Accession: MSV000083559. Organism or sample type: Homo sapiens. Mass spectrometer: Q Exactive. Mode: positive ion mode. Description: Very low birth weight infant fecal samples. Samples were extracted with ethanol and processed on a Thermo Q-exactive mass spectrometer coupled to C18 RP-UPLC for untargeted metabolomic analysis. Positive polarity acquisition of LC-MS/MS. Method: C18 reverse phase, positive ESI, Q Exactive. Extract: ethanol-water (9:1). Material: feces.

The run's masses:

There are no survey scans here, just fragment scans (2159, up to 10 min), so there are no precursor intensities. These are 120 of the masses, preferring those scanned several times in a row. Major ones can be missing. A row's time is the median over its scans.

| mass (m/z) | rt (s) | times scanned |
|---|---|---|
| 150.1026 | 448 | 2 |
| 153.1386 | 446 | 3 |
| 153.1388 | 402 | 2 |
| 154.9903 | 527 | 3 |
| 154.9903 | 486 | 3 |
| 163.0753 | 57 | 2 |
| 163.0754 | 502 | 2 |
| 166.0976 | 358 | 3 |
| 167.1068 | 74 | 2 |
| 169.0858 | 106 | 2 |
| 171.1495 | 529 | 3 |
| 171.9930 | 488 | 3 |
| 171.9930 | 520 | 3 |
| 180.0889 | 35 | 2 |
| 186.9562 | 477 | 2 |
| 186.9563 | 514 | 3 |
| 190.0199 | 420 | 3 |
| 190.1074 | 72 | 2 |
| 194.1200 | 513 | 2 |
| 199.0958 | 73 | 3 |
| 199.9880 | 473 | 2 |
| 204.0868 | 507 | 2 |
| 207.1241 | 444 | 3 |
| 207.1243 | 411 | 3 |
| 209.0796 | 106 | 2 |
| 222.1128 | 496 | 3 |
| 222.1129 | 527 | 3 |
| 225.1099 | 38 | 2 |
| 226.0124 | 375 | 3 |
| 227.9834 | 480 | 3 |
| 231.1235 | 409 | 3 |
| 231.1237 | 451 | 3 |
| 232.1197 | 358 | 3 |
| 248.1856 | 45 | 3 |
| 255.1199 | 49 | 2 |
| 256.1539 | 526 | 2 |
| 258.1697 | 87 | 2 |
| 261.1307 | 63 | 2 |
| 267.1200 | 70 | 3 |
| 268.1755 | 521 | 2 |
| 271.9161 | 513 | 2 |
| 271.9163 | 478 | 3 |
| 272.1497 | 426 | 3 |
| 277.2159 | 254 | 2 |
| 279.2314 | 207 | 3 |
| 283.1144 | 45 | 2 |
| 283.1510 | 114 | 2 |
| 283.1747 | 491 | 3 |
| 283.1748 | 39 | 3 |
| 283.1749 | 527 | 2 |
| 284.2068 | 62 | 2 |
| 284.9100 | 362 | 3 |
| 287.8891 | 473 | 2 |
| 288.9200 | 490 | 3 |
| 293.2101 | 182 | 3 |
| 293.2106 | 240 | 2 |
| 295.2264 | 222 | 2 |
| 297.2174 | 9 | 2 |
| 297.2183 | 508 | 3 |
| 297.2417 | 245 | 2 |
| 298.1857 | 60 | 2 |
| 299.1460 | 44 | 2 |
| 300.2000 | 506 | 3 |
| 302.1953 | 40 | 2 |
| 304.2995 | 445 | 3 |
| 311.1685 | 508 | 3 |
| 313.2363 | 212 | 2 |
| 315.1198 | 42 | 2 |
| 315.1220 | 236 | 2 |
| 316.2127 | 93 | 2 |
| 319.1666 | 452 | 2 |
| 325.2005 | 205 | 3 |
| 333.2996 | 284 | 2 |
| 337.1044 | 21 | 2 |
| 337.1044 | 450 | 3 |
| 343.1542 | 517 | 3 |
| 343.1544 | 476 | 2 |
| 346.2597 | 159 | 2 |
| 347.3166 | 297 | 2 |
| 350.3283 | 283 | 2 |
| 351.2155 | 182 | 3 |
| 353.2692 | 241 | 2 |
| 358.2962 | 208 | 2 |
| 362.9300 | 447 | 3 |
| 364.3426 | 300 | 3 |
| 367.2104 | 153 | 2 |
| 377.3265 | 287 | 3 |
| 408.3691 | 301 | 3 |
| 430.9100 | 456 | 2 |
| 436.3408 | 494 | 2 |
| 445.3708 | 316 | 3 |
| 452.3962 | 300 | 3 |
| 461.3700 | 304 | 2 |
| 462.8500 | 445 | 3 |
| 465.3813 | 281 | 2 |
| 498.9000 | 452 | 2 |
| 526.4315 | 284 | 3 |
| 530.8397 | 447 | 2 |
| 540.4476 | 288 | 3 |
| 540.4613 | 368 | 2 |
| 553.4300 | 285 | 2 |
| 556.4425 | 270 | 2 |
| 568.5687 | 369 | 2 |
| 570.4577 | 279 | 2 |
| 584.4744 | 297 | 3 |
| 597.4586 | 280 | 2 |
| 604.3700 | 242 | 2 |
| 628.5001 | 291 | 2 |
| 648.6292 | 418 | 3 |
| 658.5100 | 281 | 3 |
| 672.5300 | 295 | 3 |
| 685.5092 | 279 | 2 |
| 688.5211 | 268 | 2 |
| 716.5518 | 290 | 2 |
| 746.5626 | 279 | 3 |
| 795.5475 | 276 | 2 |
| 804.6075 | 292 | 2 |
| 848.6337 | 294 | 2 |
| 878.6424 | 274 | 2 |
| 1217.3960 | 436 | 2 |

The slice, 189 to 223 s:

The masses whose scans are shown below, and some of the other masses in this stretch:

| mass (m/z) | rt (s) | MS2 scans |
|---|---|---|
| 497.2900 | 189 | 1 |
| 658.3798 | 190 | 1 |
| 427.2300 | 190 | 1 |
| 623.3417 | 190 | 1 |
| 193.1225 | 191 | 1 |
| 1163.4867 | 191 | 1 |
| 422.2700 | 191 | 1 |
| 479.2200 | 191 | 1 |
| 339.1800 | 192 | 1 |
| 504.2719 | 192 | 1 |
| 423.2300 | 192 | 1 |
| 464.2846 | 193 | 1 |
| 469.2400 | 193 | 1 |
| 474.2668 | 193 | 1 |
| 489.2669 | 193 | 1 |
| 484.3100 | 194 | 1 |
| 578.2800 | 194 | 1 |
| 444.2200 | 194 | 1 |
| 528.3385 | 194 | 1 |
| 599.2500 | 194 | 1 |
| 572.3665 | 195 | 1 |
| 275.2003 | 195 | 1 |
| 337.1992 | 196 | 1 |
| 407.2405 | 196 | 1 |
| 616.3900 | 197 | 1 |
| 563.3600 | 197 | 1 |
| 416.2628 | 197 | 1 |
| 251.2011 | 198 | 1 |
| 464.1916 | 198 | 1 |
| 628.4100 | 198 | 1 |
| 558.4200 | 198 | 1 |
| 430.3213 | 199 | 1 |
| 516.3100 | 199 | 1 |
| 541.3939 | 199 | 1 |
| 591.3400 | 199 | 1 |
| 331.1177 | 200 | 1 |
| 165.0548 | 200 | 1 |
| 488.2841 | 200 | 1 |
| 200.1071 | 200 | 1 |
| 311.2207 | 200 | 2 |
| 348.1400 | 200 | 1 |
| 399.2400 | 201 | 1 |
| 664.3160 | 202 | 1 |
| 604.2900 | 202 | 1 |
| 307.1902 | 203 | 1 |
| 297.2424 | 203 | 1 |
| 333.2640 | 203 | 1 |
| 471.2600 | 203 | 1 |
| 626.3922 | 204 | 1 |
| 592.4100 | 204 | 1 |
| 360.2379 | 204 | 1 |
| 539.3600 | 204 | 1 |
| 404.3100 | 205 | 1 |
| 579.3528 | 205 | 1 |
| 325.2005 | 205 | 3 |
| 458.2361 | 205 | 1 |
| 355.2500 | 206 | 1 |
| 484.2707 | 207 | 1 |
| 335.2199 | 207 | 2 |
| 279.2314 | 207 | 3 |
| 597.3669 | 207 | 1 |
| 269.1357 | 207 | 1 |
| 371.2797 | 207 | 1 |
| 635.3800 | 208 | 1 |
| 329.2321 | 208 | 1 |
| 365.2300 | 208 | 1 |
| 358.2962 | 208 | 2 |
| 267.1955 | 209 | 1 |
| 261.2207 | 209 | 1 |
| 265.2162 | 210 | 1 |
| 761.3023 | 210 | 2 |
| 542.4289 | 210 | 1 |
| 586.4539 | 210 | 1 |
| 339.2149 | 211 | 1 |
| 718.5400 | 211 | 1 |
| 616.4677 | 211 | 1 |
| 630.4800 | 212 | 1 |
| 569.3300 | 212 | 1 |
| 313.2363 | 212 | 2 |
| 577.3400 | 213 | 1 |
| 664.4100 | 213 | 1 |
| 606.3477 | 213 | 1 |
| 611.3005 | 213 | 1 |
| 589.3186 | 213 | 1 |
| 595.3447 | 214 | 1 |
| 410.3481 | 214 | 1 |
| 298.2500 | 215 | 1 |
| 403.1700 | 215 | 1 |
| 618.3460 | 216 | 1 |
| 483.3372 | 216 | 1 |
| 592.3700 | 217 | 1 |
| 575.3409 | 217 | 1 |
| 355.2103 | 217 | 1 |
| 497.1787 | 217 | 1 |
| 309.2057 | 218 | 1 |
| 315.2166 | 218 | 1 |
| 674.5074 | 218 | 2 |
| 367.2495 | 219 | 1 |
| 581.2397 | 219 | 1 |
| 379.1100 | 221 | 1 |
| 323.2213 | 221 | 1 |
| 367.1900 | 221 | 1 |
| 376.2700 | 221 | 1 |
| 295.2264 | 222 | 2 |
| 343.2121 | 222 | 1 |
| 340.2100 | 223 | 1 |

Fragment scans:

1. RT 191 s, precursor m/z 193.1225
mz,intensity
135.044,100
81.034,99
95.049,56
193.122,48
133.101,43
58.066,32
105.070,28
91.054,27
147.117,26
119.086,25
Fragments: 135.044 C8H7O2+, 95.049 C6H7O+, 81.034 C5H5O+. Ion formula C12H17O2+; adduct and structure open. (p = 0.99)

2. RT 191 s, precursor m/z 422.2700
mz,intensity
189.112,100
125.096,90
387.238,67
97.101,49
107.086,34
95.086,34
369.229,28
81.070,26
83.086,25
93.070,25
Small ions: 107.086 C8H11+, 97.101 C7H13+, 95.086 C7H11+, 83.086 C6H11+, 81.070 C6H9+. Formula: undetermined. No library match.

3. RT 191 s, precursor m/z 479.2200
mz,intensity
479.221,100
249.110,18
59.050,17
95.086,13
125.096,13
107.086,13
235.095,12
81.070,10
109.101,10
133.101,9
Small ions: 109.101 C8H13+, 107.086 C8H11+, 95.086 C7H11+, 81.070 C6H9+, 59.050 C3H7O+. Formula: undetermined. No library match.

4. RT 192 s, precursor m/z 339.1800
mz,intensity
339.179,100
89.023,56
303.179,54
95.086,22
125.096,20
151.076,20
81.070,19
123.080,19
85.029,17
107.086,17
Ion formula probably C16H28NaO6+. Another ion of the same compound would help confirm this. (p = 0.57)

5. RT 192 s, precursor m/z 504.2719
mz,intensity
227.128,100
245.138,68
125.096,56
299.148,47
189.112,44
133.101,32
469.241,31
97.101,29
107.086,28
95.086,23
Small ions: 133.101 C10H13+, 107.086 C8H11+, 97.101 C7H13+, 95.086 C7H11+. Formula: undetermined. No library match.

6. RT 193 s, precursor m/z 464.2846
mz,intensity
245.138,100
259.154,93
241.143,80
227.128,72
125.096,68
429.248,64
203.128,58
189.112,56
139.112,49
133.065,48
Precursor loses H2O + NH3 to 429.248. Assigned ions: 259.154 C13H23O5+, 245.138 C12H21O5+, 241.143 C13H21O4+, 227.128 C12H19O4+. Ion formula probably C22H42NO9+.

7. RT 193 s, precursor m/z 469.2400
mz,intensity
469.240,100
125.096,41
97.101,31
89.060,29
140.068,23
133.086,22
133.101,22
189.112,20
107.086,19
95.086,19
Peaks explained: 125.096 C8H13O+, 97.101 C7H13+. Ion formula probably C22H38NaO9+. (p = 0.65)

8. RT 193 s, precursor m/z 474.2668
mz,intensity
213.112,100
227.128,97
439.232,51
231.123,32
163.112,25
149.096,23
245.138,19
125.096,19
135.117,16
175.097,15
Precursor loses H2O + NH3 to 439.232. Small ions: 135.117 C10H15+. Formula: undetermined. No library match.

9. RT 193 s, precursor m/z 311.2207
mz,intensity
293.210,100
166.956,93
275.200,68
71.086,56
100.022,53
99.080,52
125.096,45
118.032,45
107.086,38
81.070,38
Assigned product ions: 293.210 C18H29O3+, 275.200 C18H27O2+, 125.096 C8H13O+, 107.086 C8H11+, 99.080 C6H11O+, 71.086 C5H11+. Ion formula C18H31O4+; adduct and structure open. (p = 1.00)

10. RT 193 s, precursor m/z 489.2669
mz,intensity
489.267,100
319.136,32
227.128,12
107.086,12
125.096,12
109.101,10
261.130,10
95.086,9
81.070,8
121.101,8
Peaks explained: 319.136 C12H24NaO8+, 227.128 C12H19O4+, 107.086 C8H11+. Ion formula probably C22H42NaO10+. (p = 0.63)

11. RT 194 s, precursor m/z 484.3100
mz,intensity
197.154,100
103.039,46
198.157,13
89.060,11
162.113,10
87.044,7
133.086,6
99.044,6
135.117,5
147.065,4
Peaks explained: 197.154 C12H21O2+, 162.113 C7H16NO3+, 103.039 C4H7O3+, 89.060 C4H9O2+. Ion C22H46NO10+, likely [M+NH4]+ of C22H42O10; structure open. (p = 0.85)

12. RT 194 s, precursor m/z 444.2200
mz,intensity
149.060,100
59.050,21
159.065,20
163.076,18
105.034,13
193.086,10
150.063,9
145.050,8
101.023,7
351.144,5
Assigned ions: 163.076 C10H11O2+, 159.065 C7H11O4+, 149.060 C9H9O2+, 59.050 C3H7O+. Ion C21H34NO9+, likely [M+NH4]+ of C21H30O9; structure open. (p = 0.95) Likely class: Benzene and substituted derivatives.

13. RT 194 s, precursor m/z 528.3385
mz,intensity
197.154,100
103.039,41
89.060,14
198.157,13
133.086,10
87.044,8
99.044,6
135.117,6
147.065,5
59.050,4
Assigned product ions: 197.154 C12H21O2+, 103.039 C4H7O3+, 89.060 C4H9O2+. Ion C24H50NO11+, likely [M+NH4]+ of C24H46O11; structure open. (p = 0.94)

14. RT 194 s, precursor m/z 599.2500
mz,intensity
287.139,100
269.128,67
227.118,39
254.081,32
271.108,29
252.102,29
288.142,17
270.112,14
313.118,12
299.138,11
Fragment formulas: 287.139 C16H19N2O3+, 269.128 C16H17N2O2+, 227.118 C14H15N2O+. Ion C33H35N4O7+, likely [M+H]+ of C33H34N4O7; structure open. (p = 0.95). Likely class: Tetrapyrroles and derivatives.
Possible structures for C33H34N4O7 [M+H]+ (probability): C=CC1=C(C)C(=Cc2[nH]c(C(=O)c3[nH]c(C=C4NC(=O)C(C)=C4C=C)c(C)c3CCC(=O)O)c(CCC(=O)O)c2C)NC1=O, p=0.45; other, p=0.55

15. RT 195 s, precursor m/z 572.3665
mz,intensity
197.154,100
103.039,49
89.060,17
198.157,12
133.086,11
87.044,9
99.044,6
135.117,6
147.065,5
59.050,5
Ion C26H54NO12+, likely [M+NH4]+ of C26H50O12; structure open. (p = 0.99)

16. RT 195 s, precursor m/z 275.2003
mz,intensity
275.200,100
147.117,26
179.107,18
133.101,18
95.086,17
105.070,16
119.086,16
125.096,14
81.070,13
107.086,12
Assigned ions: 179.107 C11H15O2+, 147.117 C11H15+, 133.101 C10H13+, 119.086 C9H11+, 105.070 C8H9+, 95.086 C7H11+. Ion formula C18H27O2+; adduct and structure open. (p = 1.00) Likely class: Fatty Acyls.

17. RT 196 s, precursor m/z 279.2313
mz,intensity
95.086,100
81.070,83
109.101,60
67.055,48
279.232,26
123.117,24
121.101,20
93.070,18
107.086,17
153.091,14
Peaks explained: 109.101 C8H13+, 95.086 C7H11+, 81.070 C6H9+, 67.055 C5H7+. Ion formula C18H31O2+; adduct and structure open. (p = 1.00) Likely class: Fatty Acyls.

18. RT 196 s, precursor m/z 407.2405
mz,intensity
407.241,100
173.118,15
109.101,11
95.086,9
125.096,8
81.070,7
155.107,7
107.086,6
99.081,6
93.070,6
Assigned product ions: 173.118 C9H17O3+, 109.101 C8H13+, 95.086 C7H11+. Level 4: C21H36O6 | [M+Na]+.

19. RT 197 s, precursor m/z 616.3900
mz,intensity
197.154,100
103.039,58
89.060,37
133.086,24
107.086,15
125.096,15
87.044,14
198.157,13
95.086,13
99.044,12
Peaks explained: 197.154 C12H21O2+, 103.039 C4H7O3+. Ion C28H58NO13+, likely [M+NH4]+ of C28H54O13; structure open. (p = 0.94)

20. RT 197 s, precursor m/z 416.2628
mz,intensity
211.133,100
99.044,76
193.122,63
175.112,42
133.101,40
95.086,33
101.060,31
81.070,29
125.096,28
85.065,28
Peaks explained: 211.133 C12H19O3+, 193.122 C12H17O2+, 99.044 C5H7O2+. Ion C21H38NO7+, likely [M+NH4]+ of C21H34O7; structure open. (p = 0.97)

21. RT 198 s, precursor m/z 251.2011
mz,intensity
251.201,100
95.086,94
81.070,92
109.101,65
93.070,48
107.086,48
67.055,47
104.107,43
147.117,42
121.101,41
Peaks explained: 109.101 C8H13+, 95.086 C7H11+, 81.070 C6H9+. Ion formula C16H27O2+; adduct and structure open. (p = 1.00)

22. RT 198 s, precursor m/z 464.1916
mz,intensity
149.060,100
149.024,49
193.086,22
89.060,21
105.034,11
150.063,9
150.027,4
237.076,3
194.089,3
Peaks explained: 193.086 C11H13O3+, 149.060 C9H9O2+, 149.024 C8H5O3+. Ion C23H30NO9+, likely [M+NH4]+ of C23H26O9; structure open. (p = 0.99). Likely class: Benzene and substituted derivatives.
Possible structures for C23H26O9 [M+NH4]+ (probability): O=C(OCCOCCOC(=O)c1ccccc1C(=O)OCCOCCO)c1ccccc1 (in silico), p=0.23; other, p=0.77

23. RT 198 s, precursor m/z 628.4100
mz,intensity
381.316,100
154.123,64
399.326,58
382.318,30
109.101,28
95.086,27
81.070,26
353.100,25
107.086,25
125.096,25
Fragments: 399.326 C27H43O2+, 154.123 C9H16NO+, 109.101 C8H13+, 107.086 C8H11+, 95.086 C7H11+, 81.070 C6H9+. Ion formula C33H58NO10+; adduct and structure open. (p = 0.96) Likely class: Steroids and steroid derivatives.

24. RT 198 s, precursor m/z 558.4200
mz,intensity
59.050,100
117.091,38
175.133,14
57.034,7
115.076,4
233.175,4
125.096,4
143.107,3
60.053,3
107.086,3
Peaks explained: 117.091 C6H13O2+, 59.050 C3H7O+. Best structure, with high confidence: PPG (9), CC(O)COC(C)COC(C)COC(C)COC(C)COC(C)COC(C)COC(C)COC(C)CO (C27H56O10, [M+NH4]+). (p = 0.91). Likely class: Organooxygen compounds.
Possible structures for C27H56O10 [M+NH4]+ (probability): PPG (9), CC(O)COC(C)COC(C)COC(C)COC(C)COC(C)COC(C)COC(C)COC(C)CO, p=0.91; other, p=0.09

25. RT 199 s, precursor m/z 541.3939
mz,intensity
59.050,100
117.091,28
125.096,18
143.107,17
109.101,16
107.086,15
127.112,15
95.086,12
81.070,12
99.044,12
Comes out with scan 24, and together they fit one molecule, C27H56O10, as [M+NH4]+ there and [M+H]+ here. Likely PPG (9), CC(O)COC(C)COC(C)COC(C)COC(C)COC(C)COC(C)COC(C)COC(C)CO (C27H56O10, [M+H]+). A better scan would help confirm this. (p = 0.79).
Possible structures for C27H56O10 [M+H]+ (probability): PPG (9), CC(O)COC(C)COC(C)COC(C)COC(C)COC(C)COC(C)COC(C)COC(C)CO, p=0.79; other, p=0.21

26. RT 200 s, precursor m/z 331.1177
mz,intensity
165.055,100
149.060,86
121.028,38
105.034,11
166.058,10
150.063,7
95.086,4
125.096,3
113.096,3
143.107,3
Assigned ions: 165.055 C9H9O3+, 149.060 C9H9O2+, 121.028 C7H5O2+, 105.034 C7H5O+. Ion C18H19O6+, likely [M+H]+ of C18H18O6; structure open. (p = 0.98). Likely class: Benzene and substituted derivatives.
Possible structures for C18H18O6 [M+H]+ (probability): O=C(OCCOCCOC(=O)c1ccc(O)cc1)c1ccccc1 (in silico), p=0.15; O=C(OCCOCCOC(=O)c1ccccc1O)c1ccccc1 (in silico), p=0.03; other, p=0.82

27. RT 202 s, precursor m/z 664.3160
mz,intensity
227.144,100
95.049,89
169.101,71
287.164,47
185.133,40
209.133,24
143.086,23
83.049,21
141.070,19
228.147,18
Fragments: 287.164 C18H23O3+, 227.144 C16H19O+, 169.101 C13H13+, 95.049 C6H7O+. Ion C30H50NO15+, likely [M+NH4]+ of C30H46O15; structure open. (p = 0.92)

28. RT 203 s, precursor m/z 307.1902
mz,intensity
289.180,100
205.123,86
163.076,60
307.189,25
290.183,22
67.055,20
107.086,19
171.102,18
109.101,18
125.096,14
Fragments: 289.180 C18H25O3+, 205.123 C13H17O2+, 171.102 C9H15O3+, 163.076 C10H11O2+, 107.086 C8H11+, 67.055 C5H7+. Ion formula C18H27O4+; adduct and structure open. (p = 1.00)

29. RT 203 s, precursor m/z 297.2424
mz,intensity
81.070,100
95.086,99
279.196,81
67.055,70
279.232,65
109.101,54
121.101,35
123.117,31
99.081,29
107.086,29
Precursor loses H2O to 279.232. Assigned ions: 279.232 C18H31O2+, 121.101 C9H13+, 109.101 C8H13+, 95.086 C7H11+, 81.070 C6H9+, 67.055 C5H7+. Tentatively the lipid FA 18:1;O2 (C18H34O4, [M+H-H2O]+). (p = 0.53)

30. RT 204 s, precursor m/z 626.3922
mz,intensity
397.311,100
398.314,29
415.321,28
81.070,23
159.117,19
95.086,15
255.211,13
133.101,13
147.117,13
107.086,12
Fragments: 415.321 C27H43O3+, 397.311 C27H41O2+, 81.070 C6H9+. Ion C33H56NO10+, likely [M+NH4]+ of C33H52O10; structure open. (p = 0.94) Likely class: Steroids and steroid derivatives.

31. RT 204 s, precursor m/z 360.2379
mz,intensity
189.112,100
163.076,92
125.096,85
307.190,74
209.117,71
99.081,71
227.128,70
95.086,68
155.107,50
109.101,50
Assigned product ions: 189.112 C9H17O4+, 163.076 C10H11O2+. Tentatively the lipid FA 18:3;O4 (C18H30O6, [M+NH4]+). (p = 0.57)

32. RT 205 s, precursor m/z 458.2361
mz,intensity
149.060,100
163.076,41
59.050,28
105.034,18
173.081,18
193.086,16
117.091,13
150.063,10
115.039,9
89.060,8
Peaks explained: 163.076 C10H11O2+, 149.060 C9H9O2+, 105.034 C7H5O+, 59.050 C3H7O+. Ion C22H36NO9+, likely [M+NH4]+ of C22H32O9; structure open. (p = 0.96) Likely class: Benzene and substituted derivatives.

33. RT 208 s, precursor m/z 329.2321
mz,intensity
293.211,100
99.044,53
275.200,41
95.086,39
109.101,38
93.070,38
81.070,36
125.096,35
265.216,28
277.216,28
Peaks explained: 293.211 C18H29O3+, 99.044 C5H7O2+. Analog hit: 8-hydroxy-8-(3-octyloxiran-2-yl)octanoic acid | CCCCCCCCC1OC1C(O)CCCCCCC(=O)O | [M+H-H2O]+ | delta +31.9898 | +O2. That gives C18H33O5+. The link is tentative.

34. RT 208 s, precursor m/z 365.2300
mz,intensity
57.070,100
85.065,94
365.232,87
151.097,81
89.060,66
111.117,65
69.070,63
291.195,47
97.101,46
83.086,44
Assigned product ions: 291.195 C18H27O3+, 151.097 C6H15O4+, 111.117 C8H15+, 85.065 C5H9O+, 69.070 C5H9+, 57.070 C4H9+. Ion formula C21H33O5+; adduct and structure open. (p = 0.98)

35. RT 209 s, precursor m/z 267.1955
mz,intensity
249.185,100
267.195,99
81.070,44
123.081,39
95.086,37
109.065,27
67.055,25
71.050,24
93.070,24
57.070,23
Fragment formulas: 249.185 C16H25O2+, 123.081 C8H11O+, 109.065 C7H9O+, 95.086 C7H11+, 81.070 C6H9+, 67.055 C5H7+. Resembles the [M+H-H2O]+ spectrum of FA 18:3;O2 (m/z 293.2111); the precursor differs by -C2H2. Ion formula C16H27O3+. Treat the relationship as a lead only.

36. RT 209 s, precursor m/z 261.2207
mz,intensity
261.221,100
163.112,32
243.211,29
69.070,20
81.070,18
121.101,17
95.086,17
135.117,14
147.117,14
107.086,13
Assigned product ions: 243.211 C18H27+, 163.112 C11H15O+, 81.070 C6H9+, 69.070 C5H9+. Ion formula C18H29O+; adduct and structure open. (p = 0.99) Likely class: Fatty Acyls.

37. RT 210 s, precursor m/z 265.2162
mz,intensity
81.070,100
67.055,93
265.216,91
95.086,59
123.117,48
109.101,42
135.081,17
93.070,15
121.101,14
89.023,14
Fragments: 81.070 C6H9+, 67.055 C5H7+. Ion formula C17H29O2+; adduct and structure open. (p = 1.00)

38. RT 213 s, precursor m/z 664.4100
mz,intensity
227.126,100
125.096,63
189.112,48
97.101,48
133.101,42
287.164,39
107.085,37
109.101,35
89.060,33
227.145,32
Small ions: 133.101 C10H13+, 109.101 C8H13+, 107.085 C8H11+, 97.101 C7H13+, 89.060 C4H9O2+. Possible markers: 89.060 (polyethylene glycol unit). Formula: undetermined. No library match.

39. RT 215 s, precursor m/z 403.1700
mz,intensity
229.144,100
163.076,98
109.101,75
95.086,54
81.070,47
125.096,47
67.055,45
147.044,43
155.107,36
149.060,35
Small ions: 109.101 C8H13+, 95.086 C7H11+, 81.070 C6H9+, 67.055 C5H7+. Formula candidates: C17H27N2O9+ 0.17. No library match.

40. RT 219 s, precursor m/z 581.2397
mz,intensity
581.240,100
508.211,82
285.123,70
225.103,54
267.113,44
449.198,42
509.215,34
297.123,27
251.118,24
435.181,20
Ion formula C33H33N4O6+; adduct and structure open. (p = 0.91) Likely class: Tetrapyrroles and derivatives.

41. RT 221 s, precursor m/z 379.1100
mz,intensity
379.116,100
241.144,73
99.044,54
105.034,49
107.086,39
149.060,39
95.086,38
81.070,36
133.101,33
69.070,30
Small ions: 133.101 C10H13+, 107.086 C8H11+, 95.086 C7H11+, 81.070 C6H9+, 69.070 C5H9+. Formula candidates: C12H19N4O10+ 0.18. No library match.

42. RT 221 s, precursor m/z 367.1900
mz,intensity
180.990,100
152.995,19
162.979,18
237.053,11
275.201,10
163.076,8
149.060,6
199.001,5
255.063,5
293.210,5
Assigned ions: 180.990 C4H6O6P+, 152.995 C3H6O5P+. Ion C16H32O7P+, likely [M+H]+ of C16H31O7P; structure open. (p = 0.93)

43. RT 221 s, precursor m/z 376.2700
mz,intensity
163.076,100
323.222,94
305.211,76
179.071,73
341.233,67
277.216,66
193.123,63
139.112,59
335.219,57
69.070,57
Peaks explained: 341.233 C19H33O5+, 323.222 C19H31O4+, 305.211 C19H29O3+, 277.216 C18H29O2+, 179.071 C10H11O3+, 163.076 C10H11O2+. Ion C19H38NO6+, likely [M+NH4]+ of C19H34O6; structure open. (p = 0.94)

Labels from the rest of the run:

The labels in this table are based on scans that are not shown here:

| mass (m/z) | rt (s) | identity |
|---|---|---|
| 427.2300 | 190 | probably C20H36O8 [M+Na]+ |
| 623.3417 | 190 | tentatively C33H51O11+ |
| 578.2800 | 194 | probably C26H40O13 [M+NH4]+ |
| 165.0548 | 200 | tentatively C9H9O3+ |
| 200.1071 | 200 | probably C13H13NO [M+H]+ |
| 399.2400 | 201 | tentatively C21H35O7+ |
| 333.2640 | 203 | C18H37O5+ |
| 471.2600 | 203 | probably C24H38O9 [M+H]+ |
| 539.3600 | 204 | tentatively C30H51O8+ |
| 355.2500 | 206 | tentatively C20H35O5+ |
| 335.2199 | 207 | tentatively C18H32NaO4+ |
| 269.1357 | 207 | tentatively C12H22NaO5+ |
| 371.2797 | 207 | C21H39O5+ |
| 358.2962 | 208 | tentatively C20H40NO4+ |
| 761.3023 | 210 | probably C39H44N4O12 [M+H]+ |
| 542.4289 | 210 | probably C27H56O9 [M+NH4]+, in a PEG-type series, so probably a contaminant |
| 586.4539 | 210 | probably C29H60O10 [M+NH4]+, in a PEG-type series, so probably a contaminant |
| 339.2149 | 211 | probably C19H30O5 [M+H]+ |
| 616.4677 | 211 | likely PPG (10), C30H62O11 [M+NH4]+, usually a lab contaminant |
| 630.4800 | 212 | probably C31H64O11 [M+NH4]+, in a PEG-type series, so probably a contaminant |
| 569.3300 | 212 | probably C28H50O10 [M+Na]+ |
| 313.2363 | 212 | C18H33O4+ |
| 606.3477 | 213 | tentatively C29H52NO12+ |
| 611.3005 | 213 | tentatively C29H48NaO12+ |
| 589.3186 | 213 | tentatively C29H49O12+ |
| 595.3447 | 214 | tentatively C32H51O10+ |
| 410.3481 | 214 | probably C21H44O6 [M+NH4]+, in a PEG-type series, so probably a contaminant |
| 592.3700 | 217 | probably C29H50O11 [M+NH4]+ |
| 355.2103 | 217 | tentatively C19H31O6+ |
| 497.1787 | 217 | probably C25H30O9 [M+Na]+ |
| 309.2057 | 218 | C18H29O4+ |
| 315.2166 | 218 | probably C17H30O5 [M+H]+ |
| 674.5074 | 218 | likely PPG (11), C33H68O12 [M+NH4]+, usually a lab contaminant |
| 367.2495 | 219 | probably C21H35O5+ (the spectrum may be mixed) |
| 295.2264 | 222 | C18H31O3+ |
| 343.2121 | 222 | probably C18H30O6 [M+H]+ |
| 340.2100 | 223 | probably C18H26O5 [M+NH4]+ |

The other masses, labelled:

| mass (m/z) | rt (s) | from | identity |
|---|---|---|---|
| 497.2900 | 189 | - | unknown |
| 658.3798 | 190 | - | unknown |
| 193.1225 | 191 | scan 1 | C12H17O2+ |
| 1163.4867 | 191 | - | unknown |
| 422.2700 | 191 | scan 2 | unknown |
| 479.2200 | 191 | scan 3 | unknown |
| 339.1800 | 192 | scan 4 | tentatively C16H28NaO6+ |
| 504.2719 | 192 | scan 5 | unknown |
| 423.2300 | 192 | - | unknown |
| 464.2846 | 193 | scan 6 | tentatively C22H42NO9+ |
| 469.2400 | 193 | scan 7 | tentatively C22H38NaO9+ |
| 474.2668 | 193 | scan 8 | unknown |
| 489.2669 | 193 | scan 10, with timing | probably [M+Na]+ of the molecule that gives 484.3100 (C22H42O10) |
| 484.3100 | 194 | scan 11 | probably C22H42O10 [M+NH4]+ |
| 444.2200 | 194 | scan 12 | probably C21H30O9 [M+NH4]+ |
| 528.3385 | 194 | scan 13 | probably C24H46O11 [M+NH4]+ |
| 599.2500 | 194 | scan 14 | probably C33H34N4O7 [M+H]+ |
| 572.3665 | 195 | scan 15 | probably C26H50O12 [M+NH4]+ |
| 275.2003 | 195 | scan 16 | C18H27O2+ |
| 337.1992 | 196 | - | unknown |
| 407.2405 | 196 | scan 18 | probably C21H36O6 [M+Na]+ |
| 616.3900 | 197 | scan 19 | probably C28H54O13 [M+NH4]+ |
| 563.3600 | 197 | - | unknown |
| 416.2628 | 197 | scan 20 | probably C21H34O7 [M+NH4]+ |
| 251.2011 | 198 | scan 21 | C16H27O2+ |
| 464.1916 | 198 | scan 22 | probably C23H26O9 [M+NH4]+ |
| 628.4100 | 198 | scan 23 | C33H58NO10+ |
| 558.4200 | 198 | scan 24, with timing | probably [M+NH4]+ of the molecule that gives 541.3939 (likely PPG (9)), usually a lab contaminant |
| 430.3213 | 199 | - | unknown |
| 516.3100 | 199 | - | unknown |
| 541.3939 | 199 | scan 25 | likely PPG (9), C27H56O10 [M+H]+, usually a lab contaminant |
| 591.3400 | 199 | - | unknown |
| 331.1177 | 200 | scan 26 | probably C18H18O6 [M+H]+ |
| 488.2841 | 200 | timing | probably [M+NH4]+ of the molecule that gives 471.2600 (C24H38O9) |
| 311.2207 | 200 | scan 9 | C18H31O4+ |
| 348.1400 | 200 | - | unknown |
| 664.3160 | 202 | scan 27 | probably C30H46O15 [M+NH4]+ |
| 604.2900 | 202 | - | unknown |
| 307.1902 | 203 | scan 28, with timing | probably [M+H-2H2O]+ of the molecule that gives 360.2379 (tentatively FA 18:3;O4) |
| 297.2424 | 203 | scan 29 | tentatively FA 18:1;O2, C18H34O4 [M+H-H2O]+ |
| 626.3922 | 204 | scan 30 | probably C33H52O10 [M+NH4]+ |
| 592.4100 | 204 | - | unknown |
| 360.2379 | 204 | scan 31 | tentatively FA 18:3;O4, C18H30O6 [M+NH4]+ |
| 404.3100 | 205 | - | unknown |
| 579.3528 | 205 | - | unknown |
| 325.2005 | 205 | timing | probably [M+H-H2O]+ of the molecule that gives 360.2379 (tentatively FA 18:3;O4) |
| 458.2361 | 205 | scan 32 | probably C22H32O9 [M+NH4]+ |
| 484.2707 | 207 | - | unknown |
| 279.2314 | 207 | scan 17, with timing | probably [M+H-2H2O]+ of the molecule that gives 297.2424 (tentatively FA 18:1;O2) |
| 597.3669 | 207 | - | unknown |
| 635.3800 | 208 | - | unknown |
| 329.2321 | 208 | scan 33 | C18H33O5+ |
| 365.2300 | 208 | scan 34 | C21H33O5+ |
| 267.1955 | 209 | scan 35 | C16H27O3+ |
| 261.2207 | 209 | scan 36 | C18H29O+ |
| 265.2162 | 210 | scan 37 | C17H29O2+ |
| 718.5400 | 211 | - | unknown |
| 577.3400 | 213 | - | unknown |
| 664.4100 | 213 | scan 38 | unknown |
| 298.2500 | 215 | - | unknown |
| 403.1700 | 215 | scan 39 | unknown |
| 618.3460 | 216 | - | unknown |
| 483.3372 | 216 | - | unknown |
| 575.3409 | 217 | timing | probably [M+H]+ of the molecule that gives 592.3700 (C29H50O11) |
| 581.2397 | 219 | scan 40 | C33H33N4O6+ |
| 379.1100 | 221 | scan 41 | unknown |
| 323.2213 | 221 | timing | probably [M+H-2H2O]+ of the molecule that gives 376.2700 (C19H34O6) |
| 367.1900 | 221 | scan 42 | probably C16H31O7P [M+H]+ |
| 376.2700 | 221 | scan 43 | probably C19H34O6 [M+NH4]+ |

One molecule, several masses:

- At 194 s, 2 masses probably come from one molecule, C22H42O10: 484.3100 [M+NH4]+ and 489.2669 [M+Na]+.
- At 199 s, 2 masses probably come from one molecule, likely PPG (9) (C27H56O10), usually a lab contaminant: 541.3939 [M+H]+ and 558.4200 [M+NH4]+.
- At 203 s, 2 masses probably come from one molecule, tentatively FA 18:1;O2 (C18H34O4): 297.2424 [M+H-H2O]+ and 279.2314 [M+H-2H2O]+.
- At 203 s, 2 masses probably come from one molecule, C24H38O9: 471.2600 [M+H]+ and 488.2841 [M+NH4]+.
- At 204 s, 3 masses probably come from one molecule, tentatively FA 18:3;O4 (C18H30O6): 360.2379 [M+NH4]+, 325.2005 [M+H-H2O]+ and 307.1902 [M+H-2H2O]+.
- At 217 s, 2 masses probably come from one molecule, C29H50O11: 592.3700 [M+NH4]+ and 575.3409 [M+H]+.
- At 221 s, 2 masses probably come from one molecule, C19H34O6: 376.2700 [M+NH4]+ and 323.2213 [M+H-2H2O]+.